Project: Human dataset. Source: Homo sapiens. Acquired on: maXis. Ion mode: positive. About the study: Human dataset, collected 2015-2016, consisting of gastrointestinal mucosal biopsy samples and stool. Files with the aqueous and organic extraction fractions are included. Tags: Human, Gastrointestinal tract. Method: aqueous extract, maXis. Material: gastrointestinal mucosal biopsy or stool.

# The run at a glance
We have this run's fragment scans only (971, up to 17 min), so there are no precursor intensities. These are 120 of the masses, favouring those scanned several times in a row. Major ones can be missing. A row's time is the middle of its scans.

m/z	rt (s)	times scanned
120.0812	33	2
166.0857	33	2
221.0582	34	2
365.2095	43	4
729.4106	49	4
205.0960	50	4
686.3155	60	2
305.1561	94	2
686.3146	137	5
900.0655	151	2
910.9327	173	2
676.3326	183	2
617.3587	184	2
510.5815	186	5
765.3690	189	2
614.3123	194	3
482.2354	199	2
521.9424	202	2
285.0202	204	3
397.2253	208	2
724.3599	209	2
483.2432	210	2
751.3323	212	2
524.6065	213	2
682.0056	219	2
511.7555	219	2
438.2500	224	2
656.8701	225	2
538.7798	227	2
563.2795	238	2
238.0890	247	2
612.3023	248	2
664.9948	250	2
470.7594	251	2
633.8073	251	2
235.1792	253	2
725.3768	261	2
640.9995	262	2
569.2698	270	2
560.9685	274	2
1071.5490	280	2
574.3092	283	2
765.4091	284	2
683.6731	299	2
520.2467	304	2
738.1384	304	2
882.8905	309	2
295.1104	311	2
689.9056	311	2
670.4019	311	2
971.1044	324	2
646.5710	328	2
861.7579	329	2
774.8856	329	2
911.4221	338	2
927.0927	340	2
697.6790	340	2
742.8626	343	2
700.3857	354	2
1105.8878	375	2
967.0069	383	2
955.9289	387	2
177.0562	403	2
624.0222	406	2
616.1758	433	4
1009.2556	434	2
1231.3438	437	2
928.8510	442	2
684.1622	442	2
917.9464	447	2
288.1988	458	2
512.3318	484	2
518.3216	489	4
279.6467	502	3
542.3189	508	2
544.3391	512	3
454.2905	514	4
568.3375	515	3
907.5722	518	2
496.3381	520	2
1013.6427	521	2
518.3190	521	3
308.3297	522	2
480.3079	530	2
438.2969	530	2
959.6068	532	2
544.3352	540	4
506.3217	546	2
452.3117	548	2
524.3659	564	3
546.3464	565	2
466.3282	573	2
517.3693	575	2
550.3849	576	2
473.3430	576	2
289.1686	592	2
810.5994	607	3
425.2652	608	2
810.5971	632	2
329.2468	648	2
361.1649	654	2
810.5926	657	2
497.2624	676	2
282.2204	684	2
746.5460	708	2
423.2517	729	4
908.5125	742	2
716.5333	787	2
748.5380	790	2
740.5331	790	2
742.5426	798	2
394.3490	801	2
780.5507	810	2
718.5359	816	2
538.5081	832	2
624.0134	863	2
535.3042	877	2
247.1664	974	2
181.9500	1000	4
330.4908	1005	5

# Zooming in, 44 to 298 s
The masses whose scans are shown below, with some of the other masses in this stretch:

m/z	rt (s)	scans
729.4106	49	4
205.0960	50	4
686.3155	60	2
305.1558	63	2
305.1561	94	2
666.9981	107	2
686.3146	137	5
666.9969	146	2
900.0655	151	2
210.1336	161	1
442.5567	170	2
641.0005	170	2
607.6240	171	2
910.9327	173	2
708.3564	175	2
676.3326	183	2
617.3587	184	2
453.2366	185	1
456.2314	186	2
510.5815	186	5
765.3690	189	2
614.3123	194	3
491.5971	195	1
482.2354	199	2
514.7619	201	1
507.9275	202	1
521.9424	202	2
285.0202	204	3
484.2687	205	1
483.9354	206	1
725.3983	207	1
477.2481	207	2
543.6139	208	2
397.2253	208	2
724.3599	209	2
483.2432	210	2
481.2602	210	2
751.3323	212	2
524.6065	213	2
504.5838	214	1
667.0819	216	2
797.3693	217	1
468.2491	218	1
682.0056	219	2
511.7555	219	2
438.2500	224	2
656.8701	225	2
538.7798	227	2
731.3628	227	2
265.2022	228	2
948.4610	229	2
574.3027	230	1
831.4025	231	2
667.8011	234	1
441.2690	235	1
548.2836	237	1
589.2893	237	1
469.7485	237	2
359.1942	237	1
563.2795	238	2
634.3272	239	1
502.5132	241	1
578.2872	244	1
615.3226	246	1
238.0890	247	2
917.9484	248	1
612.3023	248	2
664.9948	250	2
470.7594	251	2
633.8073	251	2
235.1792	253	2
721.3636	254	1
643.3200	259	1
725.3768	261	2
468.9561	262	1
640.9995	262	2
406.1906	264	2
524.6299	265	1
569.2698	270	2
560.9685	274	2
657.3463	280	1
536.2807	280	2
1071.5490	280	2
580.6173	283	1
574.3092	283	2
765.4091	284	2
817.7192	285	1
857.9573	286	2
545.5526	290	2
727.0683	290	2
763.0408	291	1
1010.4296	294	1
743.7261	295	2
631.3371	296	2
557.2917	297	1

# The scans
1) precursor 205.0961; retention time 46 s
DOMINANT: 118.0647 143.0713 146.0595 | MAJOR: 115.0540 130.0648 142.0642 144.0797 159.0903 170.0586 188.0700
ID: Level 3: C11H12N2O2 | [M+H]+ | Tryptophan or isomer | OC(=O)C(N)Cc1c[nH]c2ccccc12. Class: Indoles and derivatives.
Annotated peaks: 115.0540: C9H7+; 118.0647: C8H8N+; 130.0648: C9H8N+; 142.0642: C10H8N+; 144.0797: C10H10N+; 146.0595: C9H8NO+; 159.0903: C10H11N2+; 170.0586: C11H8NO+; 188.0700: C11H10NO2+

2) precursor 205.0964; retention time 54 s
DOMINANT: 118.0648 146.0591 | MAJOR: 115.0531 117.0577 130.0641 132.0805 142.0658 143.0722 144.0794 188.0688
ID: C11H12N2O2, seen as [M+H]+. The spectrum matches Tryptophan, NC(Cc1c[nH]c2ccccc12)C(=O)O (MSI level 2). Compound class: Organoheterocyclic compounds > Indoles and derivatives.
Annotated peaks: 115.0531: C9H7+; 118.0648: C8H8N+ (piece *c1c[nH]c2ccccc12); 130.0641: C9H8N+ indolylmethyl (quinolinium); 132.0805: C9H10N+ (piece *Cc1c[nH]c2ccccc12); 142.0658: C10H8N+; 144.0794: C10H10N+; 146.0591: C9H8NO+; 188.0688: C11H10NO2+

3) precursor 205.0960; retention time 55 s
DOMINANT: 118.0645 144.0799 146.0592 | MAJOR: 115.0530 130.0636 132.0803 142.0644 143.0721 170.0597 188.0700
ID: [M+H]+ of Tryptophan (C11H12N2O2); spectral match. NC(Cc1c[nH]c2ccccc12)C(=O)O. Belongs to Organoheterocyclic compounds / Indoles and derivatives.
Annotated peaks: 115.0530: C9H7+; 118.0645: C8H8N+ (piece *c1c[nH]c2ccccc12); 130.0636: C9H8N+ indolylmethyl (quinolinium); 132.0803: C9H10N+ (piece *Cc1c[nH]c2ccccc12); 142.0644: C10H8N+; 144.0799: C10H10N+; 146.0592: C9H8NO+; 170.0597: C11H8NO+; 188.0700: C11H10NO2+

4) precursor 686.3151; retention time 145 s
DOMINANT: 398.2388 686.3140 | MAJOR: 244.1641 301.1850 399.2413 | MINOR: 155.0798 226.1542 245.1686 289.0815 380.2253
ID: Likely formula C29H47N7O10S ([M+H]+, ion C29H48N7O10S+). Class: Polypeptides.
Annotated peaks: 155.0798: C7H11N2O2+; 226.1542: C11H20N3O2+; 244.1641: C11H22N3O3+; 301.1850: C13H25N4O4+; 686.3140: C29H48N7O10S+ precursor
Ranked candidates for C29H47N7O10S [M+H]+: 0.21 CSCCC(NC(C)=O)C(=O)NC(CC(=O)O)C(=O)N1CCCC1C(=O)NCC(=O)N1CCCC1C(=O)NC(CCCCN)C(=O)O (in silico); 0.79 something else

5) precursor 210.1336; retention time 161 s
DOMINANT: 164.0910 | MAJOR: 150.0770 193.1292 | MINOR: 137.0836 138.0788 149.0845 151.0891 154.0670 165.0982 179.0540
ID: Likely formula C9H15N5O ([M+H]+, ion C9H16N5O+).
Annotated peaks: 150.0770: C6H8N5+; 164.0910: C7H10N5+
Ranked candidates for C9H15N5O [M+H]+: 0.50 minoxidil, N=c1nc(N2CCCCC2)cc(N)n1O; 0.50 something else

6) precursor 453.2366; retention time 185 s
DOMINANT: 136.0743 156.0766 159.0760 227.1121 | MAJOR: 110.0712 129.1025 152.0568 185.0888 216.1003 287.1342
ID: No annotation.

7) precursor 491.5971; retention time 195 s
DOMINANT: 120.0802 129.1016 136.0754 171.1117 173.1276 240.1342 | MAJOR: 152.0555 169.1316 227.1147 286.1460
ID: No annotation.

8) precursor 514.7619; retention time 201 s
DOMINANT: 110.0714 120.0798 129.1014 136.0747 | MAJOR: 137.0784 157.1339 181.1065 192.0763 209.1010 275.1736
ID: Low-mass fragments fit 157.1339 C8H17N2O+.

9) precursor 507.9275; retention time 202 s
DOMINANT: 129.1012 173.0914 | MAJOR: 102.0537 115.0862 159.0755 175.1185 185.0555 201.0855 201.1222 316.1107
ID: Low-mass fragments fit 115.0862 C5H11N2O+, 102.0537 C4H8NO2+.

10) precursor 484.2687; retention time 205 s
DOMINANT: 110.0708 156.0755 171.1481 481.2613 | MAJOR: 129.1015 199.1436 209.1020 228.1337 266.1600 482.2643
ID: No confident match or formula.

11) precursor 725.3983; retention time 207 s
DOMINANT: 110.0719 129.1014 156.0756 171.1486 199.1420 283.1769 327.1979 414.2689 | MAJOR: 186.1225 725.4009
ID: Unknown.

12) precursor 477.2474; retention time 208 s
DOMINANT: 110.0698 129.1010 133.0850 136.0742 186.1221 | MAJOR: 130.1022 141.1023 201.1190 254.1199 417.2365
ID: Unknown.

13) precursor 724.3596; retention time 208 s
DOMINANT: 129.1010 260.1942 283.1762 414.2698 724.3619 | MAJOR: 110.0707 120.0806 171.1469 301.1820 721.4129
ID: No annotation.

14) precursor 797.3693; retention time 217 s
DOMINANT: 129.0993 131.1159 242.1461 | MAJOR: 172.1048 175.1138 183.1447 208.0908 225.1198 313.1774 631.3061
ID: Unassigned.

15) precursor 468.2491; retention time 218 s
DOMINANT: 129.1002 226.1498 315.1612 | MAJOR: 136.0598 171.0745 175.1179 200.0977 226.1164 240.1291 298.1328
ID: Not annotated.

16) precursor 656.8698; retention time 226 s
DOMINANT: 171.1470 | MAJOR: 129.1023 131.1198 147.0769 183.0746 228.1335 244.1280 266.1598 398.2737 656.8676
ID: Not annotated.

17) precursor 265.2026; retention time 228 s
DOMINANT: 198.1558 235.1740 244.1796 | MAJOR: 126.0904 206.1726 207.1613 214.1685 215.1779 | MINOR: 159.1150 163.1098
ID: Unassigned.

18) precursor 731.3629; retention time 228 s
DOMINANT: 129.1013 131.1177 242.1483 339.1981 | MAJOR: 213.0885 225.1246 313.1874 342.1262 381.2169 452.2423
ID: Not annotated.

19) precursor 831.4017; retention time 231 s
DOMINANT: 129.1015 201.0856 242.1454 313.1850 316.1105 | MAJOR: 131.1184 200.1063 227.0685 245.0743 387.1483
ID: Low-mass fragments fit 131.1184 C6H15N2O+.

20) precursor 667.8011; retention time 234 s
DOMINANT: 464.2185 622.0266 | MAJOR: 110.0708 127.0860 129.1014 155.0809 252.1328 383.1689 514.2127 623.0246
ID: No annotation.

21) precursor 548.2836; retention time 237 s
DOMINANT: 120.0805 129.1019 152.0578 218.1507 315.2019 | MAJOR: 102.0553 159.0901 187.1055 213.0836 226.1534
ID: Low-mass fragments fit 102.0553 C4H8NO2+.

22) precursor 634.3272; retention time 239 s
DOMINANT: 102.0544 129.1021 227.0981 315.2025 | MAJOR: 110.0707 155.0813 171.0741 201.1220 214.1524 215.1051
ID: Low-mass fragments fit 102.0544 C4H8NO2+.

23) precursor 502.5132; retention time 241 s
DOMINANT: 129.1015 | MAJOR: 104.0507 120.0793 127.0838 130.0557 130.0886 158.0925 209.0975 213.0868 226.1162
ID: Not annotated.

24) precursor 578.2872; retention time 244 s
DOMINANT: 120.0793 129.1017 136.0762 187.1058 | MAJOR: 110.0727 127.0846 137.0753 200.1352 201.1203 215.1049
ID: Not annotated.

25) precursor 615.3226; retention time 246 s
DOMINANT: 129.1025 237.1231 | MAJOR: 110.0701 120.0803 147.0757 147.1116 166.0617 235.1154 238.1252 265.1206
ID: Unassigned.

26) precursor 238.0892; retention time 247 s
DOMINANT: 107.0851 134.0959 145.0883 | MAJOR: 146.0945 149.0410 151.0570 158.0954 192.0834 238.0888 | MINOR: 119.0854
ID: Likely formula C12H15NO2S ([M+H]+, ion C12H16NO2S+). Class: Carboxylic acids and derivatives.
Annotated peaks: 107.0851: C8H11+; 119.0854: C9H11+; 134.0959: C9H12N+; 149.0410: C9H9S+; 151.0570: C9H11S+; 158.0954: C11H12N+; 192.0834: C11H14NS+; 238.0888: C12H16NO2S+ precursor
Ranked candidates for C12H15NO2S [M+H]+: 0.16 2-(3,4-dimethylphenyl)-1,3-thiazolidine-4-carboxylic acid, Cc1ccc(C2NC(C(=O)O)CS2)cc1C; 0.16 2-(3,5-dimethylphenyl)-1,3-thiazolidine-4-carboxylic acid, Cc1cc(C)cc(C2NC(C(=O)O)CS2)c1; 0.68 something else

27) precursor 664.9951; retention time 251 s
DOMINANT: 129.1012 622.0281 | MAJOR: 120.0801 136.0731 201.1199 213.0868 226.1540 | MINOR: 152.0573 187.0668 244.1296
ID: No confident match or formula.

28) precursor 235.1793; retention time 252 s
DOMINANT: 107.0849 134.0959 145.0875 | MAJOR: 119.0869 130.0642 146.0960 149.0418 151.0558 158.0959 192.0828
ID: Ion formula probably C14H23N2O+.
Annotated peaks: 107.0849: C8H11+; 134.0959: C9H12N+; 146.0960: C10H12N+; 158.0959: C11H12N+

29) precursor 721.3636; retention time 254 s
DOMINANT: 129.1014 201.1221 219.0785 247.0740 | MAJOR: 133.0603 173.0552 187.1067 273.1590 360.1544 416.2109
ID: Unassigned.

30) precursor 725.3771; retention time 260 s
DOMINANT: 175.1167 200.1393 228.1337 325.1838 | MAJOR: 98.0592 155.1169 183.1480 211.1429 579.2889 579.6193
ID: Unknown.

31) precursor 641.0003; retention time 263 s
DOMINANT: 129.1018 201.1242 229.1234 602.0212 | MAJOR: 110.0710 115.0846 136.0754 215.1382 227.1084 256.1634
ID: Low-mass fragments fit 115.0846 C5H11N2O+.

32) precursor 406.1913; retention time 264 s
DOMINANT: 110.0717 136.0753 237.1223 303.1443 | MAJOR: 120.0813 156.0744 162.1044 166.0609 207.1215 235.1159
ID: Ion formula probably C20H28N3O6+. Another ion of the same compound would help confirm this.
Annotated peaks: 110.0717: C5H8N3+; 136.0753: C8H10NO+; 166.0609: C7H8N3O2+; 207.1215: C9H19O5+; 235.1159: C10H19O6+; 237.1223: C12H17N2O3+

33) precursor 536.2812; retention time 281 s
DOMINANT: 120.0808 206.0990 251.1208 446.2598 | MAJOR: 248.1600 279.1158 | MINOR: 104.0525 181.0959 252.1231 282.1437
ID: No annotation.

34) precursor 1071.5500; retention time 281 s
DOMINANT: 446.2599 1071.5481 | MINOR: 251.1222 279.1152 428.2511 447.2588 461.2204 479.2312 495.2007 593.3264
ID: Tentatively CSCCC(N)C(=O)NC(Cc1ccccc1)C(=O)NC(CC(C)C)C(=O)NC(CO)C(=O)NC(Cc1ccccc1)C(=O)N1CCCC1C(=O)NC(C(=O)NC(C(=O)NC(CCCCN)C(=O)O)C(C)O)C(C)O or a related isomer (C51H78N10O13S, [M+H]+).

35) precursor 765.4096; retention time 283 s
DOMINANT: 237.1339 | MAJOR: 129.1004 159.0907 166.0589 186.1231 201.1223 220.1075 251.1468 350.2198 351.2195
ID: Ion formula probably C35H57N8O11+. Another ion of the same compound would help confirm this.
Annotated peaks: 159.0907: C10H11N2+; 186.1231: C8H16N3O2+; 201.1223: C9H17N2O3+; 220.1075: C11H14N3O2+

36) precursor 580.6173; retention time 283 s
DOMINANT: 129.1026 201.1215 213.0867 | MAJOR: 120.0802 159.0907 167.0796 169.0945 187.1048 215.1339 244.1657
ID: Unassigned.

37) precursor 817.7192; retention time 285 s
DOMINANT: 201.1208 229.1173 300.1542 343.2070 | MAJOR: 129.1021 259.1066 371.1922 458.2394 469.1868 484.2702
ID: No annotation.

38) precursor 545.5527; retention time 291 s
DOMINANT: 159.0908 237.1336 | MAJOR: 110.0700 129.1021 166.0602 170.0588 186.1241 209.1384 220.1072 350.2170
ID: No confident match or formula.

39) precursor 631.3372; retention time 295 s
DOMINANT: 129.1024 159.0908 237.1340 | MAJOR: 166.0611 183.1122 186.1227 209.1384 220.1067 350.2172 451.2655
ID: Unassigned.

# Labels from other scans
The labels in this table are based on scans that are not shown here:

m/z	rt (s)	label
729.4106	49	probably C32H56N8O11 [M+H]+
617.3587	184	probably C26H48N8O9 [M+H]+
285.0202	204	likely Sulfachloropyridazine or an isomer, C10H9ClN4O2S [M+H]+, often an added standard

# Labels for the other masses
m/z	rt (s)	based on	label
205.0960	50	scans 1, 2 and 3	putatively Tryptophan, C11H12N2O2 [M+H]+
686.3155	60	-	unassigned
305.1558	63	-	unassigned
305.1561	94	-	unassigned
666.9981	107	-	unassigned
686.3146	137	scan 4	probably C29H47N7O10S [M+H]+
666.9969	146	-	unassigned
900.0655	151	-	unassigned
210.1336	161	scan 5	probably C9H15N5O [M+H]+
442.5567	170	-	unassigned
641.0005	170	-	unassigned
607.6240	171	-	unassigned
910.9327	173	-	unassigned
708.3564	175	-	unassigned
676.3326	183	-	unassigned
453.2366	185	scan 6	unassigned
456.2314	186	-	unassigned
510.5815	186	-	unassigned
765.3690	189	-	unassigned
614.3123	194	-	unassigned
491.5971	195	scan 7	unassigned
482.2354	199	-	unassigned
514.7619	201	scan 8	unassigned
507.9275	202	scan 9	unassigned
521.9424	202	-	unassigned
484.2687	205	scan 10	unassigned
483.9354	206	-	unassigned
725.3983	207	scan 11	unassigned
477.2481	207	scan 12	unassigned
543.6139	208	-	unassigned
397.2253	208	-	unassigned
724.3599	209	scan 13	unassigned
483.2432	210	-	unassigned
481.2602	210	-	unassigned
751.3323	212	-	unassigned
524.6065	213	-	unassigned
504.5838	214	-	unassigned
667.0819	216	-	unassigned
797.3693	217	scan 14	unassigned
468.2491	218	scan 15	unassigned
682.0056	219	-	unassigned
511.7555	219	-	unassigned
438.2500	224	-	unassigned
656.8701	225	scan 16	unassigned
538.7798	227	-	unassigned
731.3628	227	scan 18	unassigned
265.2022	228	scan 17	unassigned
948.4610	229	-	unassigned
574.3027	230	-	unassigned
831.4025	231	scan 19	unassigned
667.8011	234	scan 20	unassigned
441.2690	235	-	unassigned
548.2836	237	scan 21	unassigned
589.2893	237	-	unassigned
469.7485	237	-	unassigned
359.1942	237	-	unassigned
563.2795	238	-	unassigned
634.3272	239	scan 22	unassigned
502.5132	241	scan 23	unassigned
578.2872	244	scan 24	unassigned
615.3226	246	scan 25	unassigned
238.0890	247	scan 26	probably C12H15NO2S [M+H]+
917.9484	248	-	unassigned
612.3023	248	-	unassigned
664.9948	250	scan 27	unassigned
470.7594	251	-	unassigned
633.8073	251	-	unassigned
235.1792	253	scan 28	tentatively C14H23N2O+
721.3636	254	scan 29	unassigned
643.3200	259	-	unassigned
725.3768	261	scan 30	unassigned
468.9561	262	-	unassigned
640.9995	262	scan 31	unassigned
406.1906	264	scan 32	tentatively C20H28N3O6+
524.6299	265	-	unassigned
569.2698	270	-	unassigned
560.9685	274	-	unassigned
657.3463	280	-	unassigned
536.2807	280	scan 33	unassigned
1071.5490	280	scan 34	tentatively CSCCC(N)C(=O)NC(Cc1ccccc1)C(=O)NC(CC(C)C)C(=O)NC(CO)C(=O)NC(Cc1ccccc1)C(=O)N1CCCC1C(=O)NC(C(=O)NC(C(=O)NC(CCCCN)C(=O)O)C(C)O)C(C)O or an isomer, C51H78N10O13S [M+H]+
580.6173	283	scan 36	unassigned
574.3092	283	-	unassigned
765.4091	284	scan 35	tentatively C35H57N8O11+
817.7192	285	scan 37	unassigned
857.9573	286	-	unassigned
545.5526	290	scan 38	unassigned
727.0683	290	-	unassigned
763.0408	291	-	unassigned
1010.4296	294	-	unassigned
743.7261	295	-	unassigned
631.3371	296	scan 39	unassigned
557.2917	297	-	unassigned